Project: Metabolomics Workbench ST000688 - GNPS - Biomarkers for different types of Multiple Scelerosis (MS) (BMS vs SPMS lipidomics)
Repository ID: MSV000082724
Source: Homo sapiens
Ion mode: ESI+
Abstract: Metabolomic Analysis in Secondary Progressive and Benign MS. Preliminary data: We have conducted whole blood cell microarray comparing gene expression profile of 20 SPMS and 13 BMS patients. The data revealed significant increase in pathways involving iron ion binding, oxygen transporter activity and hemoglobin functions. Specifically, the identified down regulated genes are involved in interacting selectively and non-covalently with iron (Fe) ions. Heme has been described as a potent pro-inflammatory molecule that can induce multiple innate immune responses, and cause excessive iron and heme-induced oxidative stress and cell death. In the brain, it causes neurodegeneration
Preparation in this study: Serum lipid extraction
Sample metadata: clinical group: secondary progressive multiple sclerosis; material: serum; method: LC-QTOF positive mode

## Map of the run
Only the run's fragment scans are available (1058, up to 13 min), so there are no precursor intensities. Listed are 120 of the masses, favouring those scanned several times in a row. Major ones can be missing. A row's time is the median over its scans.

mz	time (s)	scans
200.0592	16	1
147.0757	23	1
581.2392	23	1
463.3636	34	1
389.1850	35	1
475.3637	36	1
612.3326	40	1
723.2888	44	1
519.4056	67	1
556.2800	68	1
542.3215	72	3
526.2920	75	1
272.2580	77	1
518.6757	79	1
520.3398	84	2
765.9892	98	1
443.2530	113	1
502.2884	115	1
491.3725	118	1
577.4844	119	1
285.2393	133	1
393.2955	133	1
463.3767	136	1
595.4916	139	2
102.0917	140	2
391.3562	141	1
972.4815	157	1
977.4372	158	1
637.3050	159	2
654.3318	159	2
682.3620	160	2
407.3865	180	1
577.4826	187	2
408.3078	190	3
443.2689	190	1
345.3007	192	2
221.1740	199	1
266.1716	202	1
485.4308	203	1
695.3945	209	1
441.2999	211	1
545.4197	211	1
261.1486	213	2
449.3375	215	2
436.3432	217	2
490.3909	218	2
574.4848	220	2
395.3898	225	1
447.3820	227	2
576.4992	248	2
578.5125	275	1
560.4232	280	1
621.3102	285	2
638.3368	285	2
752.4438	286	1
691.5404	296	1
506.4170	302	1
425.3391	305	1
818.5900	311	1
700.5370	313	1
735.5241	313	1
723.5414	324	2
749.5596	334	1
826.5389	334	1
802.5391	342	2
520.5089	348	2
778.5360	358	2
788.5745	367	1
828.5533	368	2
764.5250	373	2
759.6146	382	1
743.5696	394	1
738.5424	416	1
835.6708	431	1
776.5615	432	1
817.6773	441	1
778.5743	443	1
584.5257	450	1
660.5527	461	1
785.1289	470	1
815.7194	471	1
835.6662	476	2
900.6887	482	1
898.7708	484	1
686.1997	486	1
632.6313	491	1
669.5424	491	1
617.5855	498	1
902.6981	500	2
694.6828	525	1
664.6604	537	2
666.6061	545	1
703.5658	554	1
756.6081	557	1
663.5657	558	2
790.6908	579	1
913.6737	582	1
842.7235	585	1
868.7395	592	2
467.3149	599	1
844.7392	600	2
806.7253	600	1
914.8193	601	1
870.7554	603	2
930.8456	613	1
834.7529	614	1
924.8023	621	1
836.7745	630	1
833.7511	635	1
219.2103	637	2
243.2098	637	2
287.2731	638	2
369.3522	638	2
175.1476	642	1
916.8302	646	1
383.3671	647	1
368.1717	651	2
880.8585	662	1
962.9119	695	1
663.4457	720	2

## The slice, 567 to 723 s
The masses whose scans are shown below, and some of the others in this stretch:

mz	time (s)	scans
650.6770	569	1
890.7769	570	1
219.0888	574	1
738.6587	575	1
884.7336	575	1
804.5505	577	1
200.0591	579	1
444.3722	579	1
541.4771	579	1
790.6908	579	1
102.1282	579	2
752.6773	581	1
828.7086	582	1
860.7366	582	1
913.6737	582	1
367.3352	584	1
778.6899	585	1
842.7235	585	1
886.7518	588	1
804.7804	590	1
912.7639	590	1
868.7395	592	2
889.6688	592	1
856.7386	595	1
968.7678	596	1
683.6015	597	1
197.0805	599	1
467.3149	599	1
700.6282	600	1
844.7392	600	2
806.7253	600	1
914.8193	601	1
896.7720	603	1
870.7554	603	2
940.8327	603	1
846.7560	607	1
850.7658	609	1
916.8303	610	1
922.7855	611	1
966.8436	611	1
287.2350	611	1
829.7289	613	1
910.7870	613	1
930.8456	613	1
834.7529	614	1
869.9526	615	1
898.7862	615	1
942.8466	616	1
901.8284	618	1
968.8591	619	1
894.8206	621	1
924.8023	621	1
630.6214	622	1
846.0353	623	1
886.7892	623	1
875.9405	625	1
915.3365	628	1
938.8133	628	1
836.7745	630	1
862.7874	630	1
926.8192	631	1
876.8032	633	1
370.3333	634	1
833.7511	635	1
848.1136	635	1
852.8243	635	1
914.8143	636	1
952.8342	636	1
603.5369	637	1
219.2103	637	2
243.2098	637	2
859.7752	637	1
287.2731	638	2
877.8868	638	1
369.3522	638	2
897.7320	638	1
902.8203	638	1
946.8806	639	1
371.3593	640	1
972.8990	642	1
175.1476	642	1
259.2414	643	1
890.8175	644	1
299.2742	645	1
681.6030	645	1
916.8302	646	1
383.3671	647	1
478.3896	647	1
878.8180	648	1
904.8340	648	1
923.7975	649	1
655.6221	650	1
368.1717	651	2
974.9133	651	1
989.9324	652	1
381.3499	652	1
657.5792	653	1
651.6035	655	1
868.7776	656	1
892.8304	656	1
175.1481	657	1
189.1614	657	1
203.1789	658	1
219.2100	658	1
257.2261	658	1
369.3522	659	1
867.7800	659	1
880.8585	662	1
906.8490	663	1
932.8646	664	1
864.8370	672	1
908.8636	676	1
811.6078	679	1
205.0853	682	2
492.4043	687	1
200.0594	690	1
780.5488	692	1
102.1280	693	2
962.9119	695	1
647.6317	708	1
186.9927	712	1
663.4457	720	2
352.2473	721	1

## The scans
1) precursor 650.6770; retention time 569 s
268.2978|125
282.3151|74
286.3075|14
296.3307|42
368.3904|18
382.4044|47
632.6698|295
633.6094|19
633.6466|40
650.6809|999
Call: C43H88NO2+; most likely C43H87NO2 as [M+H]+. No structure assigned. Class: Sphingolipids.
Peak formulas, by exact mass:
- 268.2978 = C18H38N+
- 282.3151 = C19H40N+
- 296.3307 = C20H42N+
- 368.3904 = C24H50NO+
- 382.4044 = C25H52NO+
- 632.6698 = C43H86NO+ loss of H2O
- 650.6809 = C43H88NO2+ precursor
Ranked candidates for C43H87NO2 [M+H]+:
- 8% CCCCCCCCCCCCCCCCCCCCCCCC(=O)NC(CC)C(O)CCCCCCCCCCCCCCC (in silico)
- 7% CCCCCCCCCCCCCCCCCCCCCCCC(=O)NC(C)C(O)CCCCCCCCCCCCCCCC (in silico)
- 85% not listed

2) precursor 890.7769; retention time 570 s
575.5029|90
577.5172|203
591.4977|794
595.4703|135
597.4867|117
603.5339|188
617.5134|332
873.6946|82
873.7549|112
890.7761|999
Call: Tentative composition C55H104NO7+.
Peak formulas, by exact mass:
- 575.5029 = C37H67O4+
- 577.5172 = C37H69O4+
- 591.4977 = C37H67O5+
- 603.5339 = C39H71O4+
- 617.5134 = C39H69O5+
- 873.7549 = C55H101O7+ loss of NH3
- 890.7761 = C55H104NO7+ precursor

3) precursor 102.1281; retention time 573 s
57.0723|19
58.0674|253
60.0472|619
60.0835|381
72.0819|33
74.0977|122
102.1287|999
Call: Tentative composition C6H16N+. Some main peaks are unassigned, so the spectrum may be mixed.

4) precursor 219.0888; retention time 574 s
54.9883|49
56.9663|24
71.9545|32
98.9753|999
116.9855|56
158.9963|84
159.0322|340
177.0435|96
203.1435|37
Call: Reads as metal adduct ion.

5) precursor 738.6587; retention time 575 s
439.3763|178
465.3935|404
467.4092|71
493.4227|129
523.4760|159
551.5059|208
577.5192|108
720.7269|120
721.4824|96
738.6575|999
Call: Lipid: TG 42:1 (C45H84O6, [M+NH4]+).
Peak formulas, by exact mass:
- 439.3763 = C27H51O4+
- 465.3935 = C29H53O4+
- 467.4092 = C29H55O4+
- 493.4227 = C31H57O4+
- 551.5059 = C35H67O4+
- 577.5192 = C37H69O4+
- 738.6575 = C45H88NO6+ precursor

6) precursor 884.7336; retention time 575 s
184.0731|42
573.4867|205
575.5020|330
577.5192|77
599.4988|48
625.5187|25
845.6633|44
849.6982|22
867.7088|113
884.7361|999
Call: Tentative composition C55H98NO7+.
Peak formulas, by exact mass:
- 573.4867 = C37H65O4+
- 575.5020 = C37H67O4+
- 577.5192 = C37H69O4+
- 599.4988 = C39H67O4+
- 625.5187 = C41H69O4+
- 849.6982 = C55H93O6+ loss of H2O + NH3
- 867.7088 = C55H95O7+ loss of NH3
- 884.7361 = C55H98NO7+ precursor

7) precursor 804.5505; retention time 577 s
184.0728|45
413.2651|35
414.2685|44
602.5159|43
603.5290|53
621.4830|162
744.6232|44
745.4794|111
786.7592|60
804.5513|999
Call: Tentative composition C44H80NNaO8P+. Class: Glycerophospholipids.
Peak formulas, by exact mass:
- 602.5159 = C38H68NO4+
- 745.4794 = C41H71NaO8P+ loss of C3H9N
- 804.5513 = C44H80NNaO8P+ precursor

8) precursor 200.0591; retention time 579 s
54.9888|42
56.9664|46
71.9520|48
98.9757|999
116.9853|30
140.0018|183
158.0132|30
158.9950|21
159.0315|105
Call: Probably not a sample metabolite as such: calcium adduct ion, CaC7H14NO3+.

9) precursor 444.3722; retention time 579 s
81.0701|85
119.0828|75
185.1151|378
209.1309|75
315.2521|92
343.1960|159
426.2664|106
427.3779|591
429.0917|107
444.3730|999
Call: Fragments with one fitting formula: 81.0701 C6H9+. No formula scored well. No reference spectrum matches.

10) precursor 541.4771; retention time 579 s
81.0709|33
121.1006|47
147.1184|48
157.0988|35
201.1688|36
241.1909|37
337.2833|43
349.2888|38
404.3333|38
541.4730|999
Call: Tentative composition C40H61+.

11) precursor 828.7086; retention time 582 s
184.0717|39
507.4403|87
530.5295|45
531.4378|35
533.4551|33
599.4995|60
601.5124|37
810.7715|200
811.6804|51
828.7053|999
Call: Tentative composition C52H94NO6+.
Peak formulas, by exact mass:
- 507.4403 = C32H59O4+
- 530.5295 = C36H68NO+
- 531.4378 = C34H59O4+
- 533.4551 = C34H61O4+
- 599.4995 = C39H67O4+
- 811.6804 = C52H91O6+ loss of NH3
- 828.7053 = C52H94NO6+ precursor

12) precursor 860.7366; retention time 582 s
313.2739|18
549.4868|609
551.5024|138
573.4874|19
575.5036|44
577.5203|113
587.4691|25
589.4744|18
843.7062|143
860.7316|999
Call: C53H98NO7+; most likely C53H94O7 as [M+NH4]+. No structure assigned.
Peak formulas, by exact mass:
- 549.4868 = C35H65O4+
- 551.5024 = C35H67O4+
- 575.5036 = C37H67O4+
- 577.5203 = C37H69O4+
- 587.4691 = C37H63O5+
- 843.7062 = C53H95O7+ loss of NH3
- 860.7316 = C53H98NO7+ precursor

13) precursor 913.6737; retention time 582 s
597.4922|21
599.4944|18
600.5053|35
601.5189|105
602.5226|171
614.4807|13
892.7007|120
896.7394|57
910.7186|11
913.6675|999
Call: Tentative composition C57H94KO6+.
Peak formulas, by exact mass:
- 599.4944 = C41H68K+
- 600.5053 = C41H69K+•
- 601.5189 = C39H69O4+
- 602.5226 = C39H70O4+•
- 913.6675 = C57H94KO6+ precursor

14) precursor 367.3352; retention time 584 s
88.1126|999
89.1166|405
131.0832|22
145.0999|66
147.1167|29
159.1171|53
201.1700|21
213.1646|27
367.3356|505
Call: Fragments with one fitting formula: 159.1171 C12H15+, 88.1126 C5H14N+. No formula scored well. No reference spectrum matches.

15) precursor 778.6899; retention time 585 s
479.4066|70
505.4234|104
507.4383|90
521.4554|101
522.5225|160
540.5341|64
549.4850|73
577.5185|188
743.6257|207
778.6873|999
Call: The ion is C48H92NO6+.
Peak formulas, by exact mass:
- 479.4066 = C30H55O4+
- 505.4234 = C32H57O4+
- 507.4383 = C32H59O4+
- 521.4554 = C33H61O4+
- 522.5225 = C34H68NO2+
- 540.5341 = C34H70NO3+
- 549.4850 = C35H65O4+
- 577.5185 = C37H69O4+
- 778.6873 = C48H92NO6+ precursor

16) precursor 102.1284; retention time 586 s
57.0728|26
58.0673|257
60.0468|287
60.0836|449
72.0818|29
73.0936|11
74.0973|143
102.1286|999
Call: Tentative composition C6H16N+.

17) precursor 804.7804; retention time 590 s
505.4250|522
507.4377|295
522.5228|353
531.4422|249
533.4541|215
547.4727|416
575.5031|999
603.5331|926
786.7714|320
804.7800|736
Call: Tentative composition C52H102NO4+.

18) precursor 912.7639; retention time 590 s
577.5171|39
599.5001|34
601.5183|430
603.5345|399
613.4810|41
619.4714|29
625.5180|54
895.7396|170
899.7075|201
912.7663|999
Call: Tentative composition C57H102NO7+.
Peak formulas, by exact mass:
- 577.5171 = C37H69O4+
- 599.5001 = C39H67O4+
- 601.5183 = C39H69O4+
- 603.5345 = C39H71O4+
- 613.4810 = C39H65O5+
- 625.5180 = C41H69O4+
- 895.7396 = C57H99O7+ loss of NH3
- 912.7663 = C57H102NO7+ precursor

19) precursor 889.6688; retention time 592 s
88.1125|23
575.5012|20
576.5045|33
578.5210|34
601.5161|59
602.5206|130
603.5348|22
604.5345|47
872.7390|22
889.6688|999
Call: Tentative composition C55H94KO6+.
Peak formulas, by exact mass:
- 575.5012 = C37H67O4+
- 576.5045 = C39H69K+•
- 578.5210 = C39H71K+•
- 601.5161 = C39H69O4+
- 602.5206 = C41H71K+•
- 603.5348 = C39H71O4+
- 604.5345 = C41H73K+•
- 889.6688 = C55H94KO6+ precursor

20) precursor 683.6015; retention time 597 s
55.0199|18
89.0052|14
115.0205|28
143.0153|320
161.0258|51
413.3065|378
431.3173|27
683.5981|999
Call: [M+H]+ of C42H82O4S; a weak lead is octadecyl 3-(3-octadecoxy-3-oxopropyl)sulfanylpropanoate, CCCCCCCCCCCCCCCCCCOC(=O)CCSCCC(=O)OCCCCCCCCCCCCCCCCCC or something close to it.
Peak formulas, by exact mass:
- 115.0205 = C5H7OS+
- 143.0153 = C6H7O2S+
- 161.0258 = C6H9O3S+
- 413.3065 = C24H45O3S+
- 431.3173 = C24H47O4S+
- 683.5981 = C42H83O4S+ precursor

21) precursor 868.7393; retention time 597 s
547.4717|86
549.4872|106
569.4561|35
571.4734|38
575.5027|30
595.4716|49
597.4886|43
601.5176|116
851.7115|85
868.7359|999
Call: [M+NH4]+ of TG 52:6, C55H94O6 (rule-based lipid annotation).
Peak formulas, by exact mass:
- 547.4717 = C35H63O4+
- 549.4872 = C35H65O4+
- 569.4561 = C37H61O4+
- 571.4734 = C37H63O4+
- 575.5027 = C37H67O4+
- 595.4716 = C39H63O4+
- 597.4886 = C39H65O4+
- 601.5176 = C39H69O4+
- 851.7115 = C55H95O6+ loss of NH3
- 868.7359 = C55H98NO6+ precursor

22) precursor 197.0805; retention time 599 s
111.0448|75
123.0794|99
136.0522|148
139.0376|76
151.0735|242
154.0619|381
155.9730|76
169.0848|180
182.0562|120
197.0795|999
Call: C10H13O4+; most likely C10H12O4 as [M+H]+. No structure assigned.
Peak formulas, by exact mass:
- 111.0448 = C6H7O2+ loss of C4H6O2
- 123.0794 = C8H11O+ loss of C2H2O3
- 136.0522 = C8H8O2+•
- 139.0376 = C7H7O3+ loss of C3H6O
- 154.0619 = C8H10O3+•
- 169.0848 = C9H13O3+ loss of CO
- 182.0562 = C9H10O4+•
- 197.0795 = C10H13O4+ precursor
Ranked candidates for C10H12O4 [M+H]+:
- 7% 2,6-dimethoxy-3,5-dimethylcyclohexa-2,5-diene-1,4-dione, COC1=C(C)C(=O)C(C)=C(OC)C1=O
- 5% Aurantiogliocladin, COC1=C(OC)C(=O)C(C)=C(C)C1=O
- 4% 4,5-dimethoxy-3,6-dimethylcyclohexa-3,5-diene-1,2-dione, COC1=C(C)C(=O)C(=O)C(C)=C1OC
- 84% not listed

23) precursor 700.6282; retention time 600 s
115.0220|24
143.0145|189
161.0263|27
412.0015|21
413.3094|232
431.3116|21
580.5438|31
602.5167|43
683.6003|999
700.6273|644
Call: Appears at about the same time as scan 20, and together they fit one molecule, C42H82O4S, as [M+H]+ there and [M+NH4]+ here. [M+NH4]+ of C42H82O4S; a weak lead is octadecyl 3-(3-octadecoxy-3-oxopropyl)sulfanylpropanoate, CCCCCCCCCCCCCCCCCCOC(=O)CCSCCC(=O)OCCCCCCCCCCCCCCCCCC or something close to it.
Peak formulas, by exact mass:
- 602.5167 = C35H72NO4S+ loss of C7H14
- 683.6003 = C42H83O4S+ loss of NH3
- 700.6273 = C42H86NO4S+ precursor

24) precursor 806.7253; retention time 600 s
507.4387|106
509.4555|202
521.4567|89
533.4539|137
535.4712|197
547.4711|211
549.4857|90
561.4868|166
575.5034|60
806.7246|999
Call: The ion is C50H96NO6+.
Peak formulas, by exact mass:
- 507.4387 = C32H59O4+
- 509.4555 = C32H61O4+
- 521.4567 = C33H61O4+
- 533.4539 = C34H61O4+
- 535.4712 = C34H63O4+
- 547.4711 = C35H63O4+
- 549.4857 = C35H65O4+
- 561.4868 = C36H65O4+
- 575.5034 = C37H67O4+
- 806.7246 = C50H96NO6+ precursor

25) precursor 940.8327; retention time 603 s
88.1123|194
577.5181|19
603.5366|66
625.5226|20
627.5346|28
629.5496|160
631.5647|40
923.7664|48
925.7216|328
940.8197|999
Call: Tentative composition C60H110NO6+. Class: Glycerolipids.
Peak formulas, by exact mass:
- 577.5181 = C37H69O4+
- 603.5366 = C39H71O4+
- 627.5346 = C41H71O4+
- 629.5496 = C41H73O4+
- 631.5647 = C41H75O4+
- 940.8197 = C60H110NO6+ precursor

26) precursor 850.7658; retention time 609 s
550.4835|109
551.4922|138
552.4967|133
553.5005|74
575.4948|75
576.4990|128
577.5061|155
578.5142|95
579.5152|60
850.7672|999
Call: No formula scored well. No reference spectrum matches. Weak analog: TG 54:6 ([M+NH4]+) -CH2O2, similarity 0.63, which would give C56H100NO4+.

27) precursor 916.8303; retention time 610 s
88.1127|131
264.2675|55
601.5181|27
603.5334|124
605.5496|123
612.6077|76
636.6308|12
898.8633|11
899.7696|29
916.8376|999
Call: The ion is C58H110NO6+. Class: Glycerolipids.
Peak formulas, by exact mass:
- 264.2675 = C18H34N+
- 601.5181 = C39H69O4+
- 603.5334 = C39H71O4+
- 605.5496 = C39H73O4+
- 612.6077 = C42H78NO+
- 636.6308 = C41H82NO3+
- 916.8376 = C58H110NO6+ precursor

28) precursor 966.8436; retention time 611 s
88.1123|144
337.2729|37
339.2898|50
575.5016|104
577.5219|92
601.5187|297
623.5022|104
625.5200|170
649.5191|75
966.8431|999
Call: Tentative composition C62H112NO6+.
Peak formulas, by exact mass:
- 337.2729 = C21H37O3+
- 339.2898 = C21H39O3+
- 575.5016 = C37H67O4+
- 601.5187 = C39H69O4+
- 623.5022 = C41H67O4+
- 625.5200 = C41H69O4+
- 966.8431 = C62H112NO6+ precursor

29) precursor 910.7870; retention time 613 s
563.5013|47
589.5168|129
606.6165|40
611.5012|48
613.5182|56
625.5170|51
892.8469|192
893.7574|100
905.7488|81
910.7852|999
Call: The ion is C58H104NO6+. Class: Glycerolipids.
Peak formulas, by exact mass:
- 563.5013 = C36H67O4+
- 589.5168 = C38H69O4+
- 606.6165 = C40H80NO2+
- 611.5012 = C40H67O4+
- 613.5182 = C40H69O4+
- 625.5170 = C41H69O4+
- 893.7574 = C58H101O6+ loss of NH3
- 910.7852 = C58H104NO6+ precursor

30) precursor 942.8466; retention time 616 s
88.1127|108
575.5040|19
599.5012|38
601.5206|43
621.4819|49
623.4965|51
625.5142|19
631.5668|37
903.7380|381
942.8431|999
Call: Tentative composition C60H112NO6+.

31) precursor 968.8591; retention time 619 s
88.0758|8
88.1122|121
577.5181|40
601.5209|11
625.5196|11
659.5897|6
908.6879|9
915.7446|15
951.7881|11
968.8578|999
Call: Tentative composition C62H114NO6+. A better scan would help confirm this.
Peak formulas, by exact mass:
- 577.5181 = C37H69O4+
- 601.5209 = C39H69O4+
- 625.5196 = C41H69O4+
- 968.8578 = C62H114NO6+ precursor

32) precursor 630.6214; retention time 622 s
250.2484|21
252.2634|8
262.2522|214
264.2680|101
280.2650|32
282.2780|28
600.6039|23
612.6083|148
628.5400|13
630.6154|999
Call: Level 3: Cer 42:2;O2 | C42H81NO3 | [M+H-H2O]+.
Peak formulas, by exact mass:
- 262.2522 = C18H32N+
- 264.2680 = C18H34N+
- 282.2780 = C18H36NO+
- 600.6039 = C41H78NO+ loss of CH2O
- 612.6083 = C42H78NO+ loss of H2O
- 630.6154 = C42H80NO2+ precursor

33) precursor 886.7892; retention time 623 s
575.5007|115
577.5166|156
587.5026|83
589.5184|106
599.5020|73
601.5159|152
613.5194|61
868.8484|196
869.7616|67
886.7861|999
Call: [M+NH4]+ of TG 53:4, C56H100O6 (rule-based lipid annotation).
Peak formulas, by exact mass:
- 575.5007 = C37H67O4+
- 577.5166 = C37H69O4+
- 587.5026 = C38H67O4+
- 589.5184 = C38H69O4+
- 599.5020 = C39H67O4+
- 601.5159 = C39H69O4+
- 613.5194 = C40H69O4+
- 869.7616 = C56H101O6+ loss of NH3
- 886.7861 = C56H104NO6+ precursor

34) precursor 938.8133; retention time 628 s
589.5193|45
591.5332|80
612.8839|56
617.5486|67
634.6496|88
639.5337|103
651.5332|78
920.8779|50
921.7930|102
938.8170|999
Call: The ion is C60H108NO6+. Class: Glycerolipids.
Peak formulas, by exact mass:
- 589.5193 = C38H69O4+
- 591.5332 = C38H71O4+
- 617.5486 = C40H73O4+
- 634.6496 = C42H84NO2+
- 639.5337 = C42H71O4+
- 651.5332 = C43H71O4+
- 921.7930 = C60H105O6+ loss of NH3
- 938.8170 = C60H108NO6+ precursor

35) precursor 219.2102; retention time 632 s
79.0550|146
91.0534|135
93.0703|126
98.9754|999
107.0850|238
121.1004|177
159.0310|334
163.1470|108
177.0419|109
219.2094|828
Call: Tentative composition C16H27+.

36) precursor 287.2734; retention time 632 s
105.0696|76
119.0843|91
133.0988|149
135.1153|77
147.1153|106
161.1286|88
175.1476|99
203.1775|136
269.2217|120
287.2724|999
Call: Tentative composition C21H35+.
Peak formulas, by exact mass:
- 105.0696 = C8H9+
- 119.0843 = C9H11+
- 135.1153 = C10H15+
- 175.1476 = C13H19+
- 203.1775 = C15H23+ loss of C6H12
- 287.2724 = C21H35+ precursor

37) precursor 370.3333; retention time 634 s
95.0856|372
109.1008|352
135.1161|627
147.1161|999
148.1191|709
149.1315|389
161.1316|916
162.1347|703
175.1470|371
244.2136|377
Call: Tentative composition C22H44NO3+. This spectrum alone may not be enough to confirm it.
Peak formulas, by exact mass:
- 95.0856 = C7H11+
- 109.1008 = C8H13+
- 135.1161 = C10H15+
- 147.1161 = C11H15+
- 149.1315 = C11H17+
- 161.1316 = C12H17+
- 175.1470 = C13H19+

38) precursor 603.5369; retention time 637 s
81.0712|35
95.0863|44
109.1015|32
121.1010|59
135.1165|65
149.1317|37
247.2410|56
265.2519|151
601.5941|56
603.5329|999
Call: C39H71O4+; most likely C39H72O5 as [M+H-H2O]+. No structure assigned. Class: Glycerolipids.
Peak formulas, by exact mass:
- 95.0863 = C7H11+
- 109.1015 = C8H13+
- 121.1010 = C9H13+
- 135.1165 = C10H15+
- 149.1317 = C11H17+
- 247.2410 = C18H31+
- 265.2519 = C18H33O+
- 603.5329 = C39H71O4+ precursor

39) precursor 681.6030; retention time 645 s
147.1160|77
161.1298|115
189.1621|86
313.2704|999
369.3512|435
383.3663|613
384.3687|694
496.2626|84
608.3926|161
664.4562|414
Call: Fragments with one fitting formula: 147.1160 C11H15+. No formula scored well. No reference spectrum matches.

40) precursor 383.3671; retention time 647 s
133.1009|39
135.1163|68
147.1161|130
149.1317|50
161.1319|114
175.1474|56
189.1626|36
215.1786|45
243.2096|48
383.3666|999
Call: The ion is C28H47+. Class: Steroids and steroid derivatives.
Peak formulas, by exact mass:
- 133.1009 = C10H13+
- 135.1163 = C10H15+
- 147.1161 = C11H15+
- 149.1317 = C11H17+
- 161.1319 = C12H17+
- 175.1474 = C13H19+
- 189.1626 = C14H21+
- 215.1786 = C16H23+
- 243.2096 = C18H27+
- 383.3666 = C28H47+ precursor

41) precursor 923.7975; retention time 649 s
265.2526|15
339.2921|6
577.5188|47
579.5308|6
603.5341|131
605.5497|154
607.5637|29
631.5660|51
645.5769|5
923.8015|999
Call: Tentative composition C58H108NaO6+.
Peak formulas, by exact mass:
- 265.2526 = C18H33O+
- 923.8015 = C58H108NaO6+ precursor

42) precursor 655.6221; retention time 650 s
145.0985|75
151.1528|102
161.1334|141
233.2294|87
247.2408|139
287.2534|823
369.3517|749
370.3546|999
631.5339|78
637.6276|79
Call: Tentative composition C45H83S+.

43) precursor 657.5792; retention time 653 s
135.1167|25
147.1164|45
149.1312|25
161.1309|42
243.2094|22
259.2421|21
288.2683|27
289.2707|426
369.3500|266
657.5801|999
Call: Fragments with one fitting formula: 147.1164 C11H15+, 135.1167 C10H15+. No formula scored well. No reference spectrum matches.

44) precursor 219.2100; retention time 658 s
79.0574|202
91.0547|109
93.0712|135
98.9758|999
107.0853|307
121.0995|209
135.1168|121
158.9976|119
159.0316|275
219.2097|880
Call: Tentative composition C16H27+. This spectrum alone may not be enough to confirm it. Some main peaks are unassigned, so the spectrum may be mixed.

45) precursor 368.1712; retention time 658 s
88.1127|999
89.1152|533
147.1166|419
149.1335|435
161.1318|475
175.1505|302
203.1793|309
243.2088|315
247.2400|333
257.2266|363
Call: Fragments with one fitting formula: 161.1318 C12H17+, 147.1166 C11H15+, 88.1127 C5H14N+. No formula scored well. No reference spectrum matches.

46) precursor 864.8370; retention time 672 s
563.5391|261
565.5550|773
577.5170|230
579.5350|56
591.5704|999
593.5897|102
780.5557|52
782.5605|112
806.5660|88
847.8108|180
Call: Tentative composition C55H110NO5+.
Peak formulas, by exact mass:
- 563.5391 = C37H71O3+
- 565.5550 = C37H73O3+
- 579.5350 = C37H71O4+
- 591.5704 = C39H75O3+
- 593.5897 = C39H77O3+
- 847.8108 = C55H107O5+ loss of NH3

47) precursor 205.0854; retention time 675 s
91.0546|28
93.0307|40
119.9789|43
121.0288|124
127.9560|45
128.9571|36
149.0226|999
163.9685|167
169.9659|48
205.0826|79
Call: [M+H-H2O]+ of C12H14O4; probably Monobutyl phthalate, CCCCOC(=O)c1ccccc1C(=O)O or a near isomer. Class: Benzene and substituted derivatives.
Peak formulas, by exact mass:
- 121.0288 = C7H5O2+ loss of C5H8O
- 149.0226 = C8H5O3+ loss of C4H8
Ranked candidates for C12H14O4 [M+H-H2O]+:
- 39% Monobutyl phthalate, CCCCOC(=O)c1ccccc1C(=O)O
- 61% not listed

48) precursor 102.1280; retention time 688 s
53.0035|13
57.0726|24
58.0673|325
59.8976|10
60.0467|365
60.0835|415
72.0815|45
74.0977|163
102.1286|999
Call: Tentative composition C6H16N+.

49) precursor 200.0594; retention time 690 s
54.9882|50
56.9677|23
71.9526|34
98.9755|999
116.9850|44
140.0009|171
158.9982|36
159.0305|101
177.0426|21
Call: Probably not a sample metabolite as such: calcium adduct ion, CaC7H14NO3+.

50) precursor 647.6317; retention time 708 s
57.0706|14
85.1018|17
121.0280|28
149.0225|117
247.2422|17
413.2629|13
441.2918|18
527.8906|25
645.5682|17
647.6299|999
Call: Fragments with one fitting formula: 85.1018 C6H13+, 57.0706 C4H9+. No formula scored well. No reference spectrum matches.

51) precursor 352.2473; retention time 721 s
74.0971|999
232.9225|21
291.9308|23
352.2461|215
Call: The ion is C20H34NO4+.
Peak formulas, by exact mass:
- 74.0971 = C4H12N+
- 352.2461 = C20H34NO4+ precursor

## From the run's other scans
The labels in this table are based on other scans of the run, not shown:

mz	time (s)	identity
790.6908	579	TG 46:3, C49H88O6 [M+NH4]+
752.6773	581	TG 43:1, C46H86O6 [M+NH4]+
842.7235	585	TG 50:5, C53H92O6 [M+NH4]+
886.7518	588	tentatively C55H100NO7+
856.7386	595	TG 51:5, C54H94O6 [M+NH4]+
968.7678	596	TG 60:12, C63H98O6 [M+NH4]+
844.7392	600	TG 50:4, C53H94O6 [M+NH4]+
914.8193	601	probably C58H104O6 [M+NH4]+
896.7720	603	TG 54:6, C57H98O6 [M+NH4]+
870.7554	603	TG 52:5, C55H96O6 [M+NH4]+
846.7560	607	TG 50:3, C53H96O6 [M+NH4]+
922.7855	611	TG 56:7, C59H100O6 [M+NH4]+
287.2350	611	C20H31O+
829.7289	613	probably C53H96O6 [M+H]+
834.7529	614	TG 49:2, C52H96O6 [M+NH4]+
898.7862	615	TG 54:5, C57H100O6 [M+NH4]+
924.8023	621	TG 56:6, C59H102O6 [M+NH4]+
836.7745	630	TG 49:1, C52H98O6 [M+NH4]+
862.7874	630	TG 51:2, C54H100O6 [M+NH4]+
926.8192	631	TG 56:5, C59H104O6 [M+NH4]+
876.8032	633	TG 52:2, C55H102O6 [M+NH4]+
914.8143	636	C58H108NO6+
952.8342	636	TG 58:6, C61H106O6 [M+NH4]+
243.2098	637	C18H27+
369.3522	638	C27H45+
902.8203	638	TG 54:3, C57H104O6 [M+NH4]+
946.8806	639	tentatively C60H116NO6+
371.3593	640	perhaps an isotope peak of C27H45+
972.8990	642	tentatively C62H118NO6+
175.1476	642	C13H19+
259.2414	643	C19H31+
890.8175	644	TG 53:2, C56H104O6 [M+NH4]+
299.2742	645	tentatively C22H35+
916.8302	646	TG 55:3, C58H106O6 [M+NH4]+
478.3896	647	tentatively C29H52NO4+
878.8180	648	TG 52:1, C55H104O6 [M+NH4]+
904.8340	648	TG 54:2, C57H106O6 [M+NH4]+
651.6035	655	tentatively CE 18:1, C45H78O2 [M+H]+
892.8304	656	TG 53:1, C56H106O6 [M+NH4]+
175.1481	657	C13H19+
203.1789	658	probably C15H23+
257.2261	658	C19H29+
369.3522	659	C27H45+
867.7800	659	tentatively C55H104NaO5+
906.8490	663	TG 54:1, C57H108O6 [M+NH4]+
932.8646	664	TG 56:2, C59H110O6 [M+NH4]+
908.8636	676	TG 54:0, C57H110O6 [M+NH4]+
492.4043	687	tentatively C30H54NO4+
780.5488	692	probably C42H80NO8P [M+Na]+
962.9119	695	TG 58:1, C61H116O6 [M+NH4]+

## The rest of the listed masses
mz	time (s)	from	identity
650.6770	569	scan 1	probably C43H87NO2 [M+H]+
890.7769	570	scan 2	tentatively C55H104NO7+
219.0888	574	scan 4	probably a metal adduct ion
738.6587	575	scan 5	TG 42:1, C45H84O6 [M+NH4]+
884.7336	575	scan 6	tentatively C55H98NO7+
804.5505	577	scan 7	tentatively C44H80NNaO8P+
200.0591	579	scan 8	probably a calcium adduct ion
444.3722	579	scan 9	unknown
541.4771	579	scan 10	tentatively C40H61+
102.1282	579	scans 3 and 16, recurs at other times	tentatively C6H16N+ (the spectrum may be mixed) (perhaps background, or a peak's tail)
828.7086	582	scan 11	tentatively C52H94NO6+
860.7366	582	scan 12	probably C53H94O7 [M+NH4]+
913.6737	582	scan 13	tentatively C57H94KO6+
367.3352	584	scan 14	unknown
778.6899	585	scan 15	C48H92NO6+
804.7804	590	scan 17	tentatively C52H102NO4+
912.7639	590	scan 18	tentatively C57H102NO7+
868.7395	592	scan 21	TG 52:6, C55H94O6 [M+NH4]+
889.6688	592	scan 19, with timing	probably [M+K]+ of the molecule that gives 868.7395 (TG 52:6)
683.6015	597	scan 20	tentatively octadecyl 3-(3-octadecoxy-3-oxopropyl)sulfanylpropanoate or an isomer, C42H82O4S [M+H]+, usually a lab contaminant
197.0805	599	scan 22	probably C10H12O4 [M+H]+
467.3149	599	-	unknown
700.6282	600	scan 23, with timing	probably [M+NH4]+ of the molecule that gives 683.6015 (C42H82O4S), usually a lab contaminant
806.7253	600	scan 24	C50H96NO6+
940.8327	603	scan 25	tentatively C60H110NO6+
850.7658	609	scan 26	unknown
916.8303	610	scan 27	C58H110NO6+
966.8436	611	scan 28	tentatively C62H112NO6+
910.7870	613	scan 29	C58H104NO6+
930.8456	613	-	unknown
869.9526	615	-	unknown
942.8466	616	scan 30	tentatively C60H112NO6+
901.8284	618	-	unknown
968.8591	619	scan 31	tentatively C62H114NO6+
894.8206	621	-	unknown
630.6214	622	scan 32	Cer 42:2;O2, C42H81NO3 [M+H-H2O]+
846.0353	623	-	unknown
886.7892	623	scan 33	TG 53:4, C56H100O6 [M+NH4]+
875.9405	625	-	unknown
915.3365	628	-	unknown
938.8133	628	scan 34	C60H108NO6+
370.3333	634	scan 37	tentatively C22H44NO3+
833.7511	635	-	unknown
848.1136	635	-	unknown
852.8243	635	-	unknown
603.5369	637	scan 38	probably C39H72O5 [M+H-H2O]+
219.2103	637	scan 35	tentatively C16H27+
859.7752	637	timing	probably [M+H]+ of the molecule that gives 876.8032 (TG 52:2)
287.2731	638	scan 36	tentatively C21H35+
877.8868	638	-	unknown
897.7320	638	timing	probably [M+K]+ of the molecule that gives 876.8032 (TG 52:2)
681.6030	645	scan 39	unknown
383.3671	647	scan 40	C28H47+
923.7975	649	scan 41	tentatively C58H108NaO6+
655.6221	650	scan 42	tentatively C45H83S+
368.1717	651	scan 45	unknown
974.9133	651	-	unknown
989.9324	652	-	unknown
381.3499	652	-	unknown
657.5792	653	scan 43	unknown
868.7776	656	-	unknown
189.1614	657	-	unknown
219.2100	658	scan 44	tentatively C16H27+ (the spectrum may be mixed)
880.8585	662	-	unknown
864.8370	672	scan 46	tentatively C55H110NO5+
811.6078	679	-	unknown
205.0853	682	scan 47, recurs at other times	likely Monobutyl phthalate or an isomer, C12H14O4 [M+H-H2O]+, usually a lab contaminant (perhaps background, or a peak's tail)
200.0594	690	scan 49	probably a calcium adduct ion
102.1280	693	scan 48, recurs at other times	tentatively C6H16N+ (perhaps background, or a peak's tail)
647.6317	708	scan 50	unknown
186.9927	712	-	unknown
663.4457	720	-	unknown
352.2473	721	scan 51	C20H34NO4+

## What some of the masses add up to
- At 592 s, 2 masses probably come from one molecule, TG 52:6 (C55H94O6): 868.7395 [M+NH4]+ and 889.6688 [M+K]+.
- At 597 s, 2 masses probably come from one molecule, tentatively octadecyl 3-(3-octadecoxy-3-oxopropyl)sulfanylpropanoate or an isomer (C42H82O4S), usually a lab contaminant: 683.6015 [M+H]+ and 700.6282 [M+NH4]+.
- At 633 s, 3 masses probably come from one molecule, TG 52:2 (C55H102O6): 876.8032 [M+NH4]+, 859.7752 [M+H]+ and 897.7320 [M+K]+.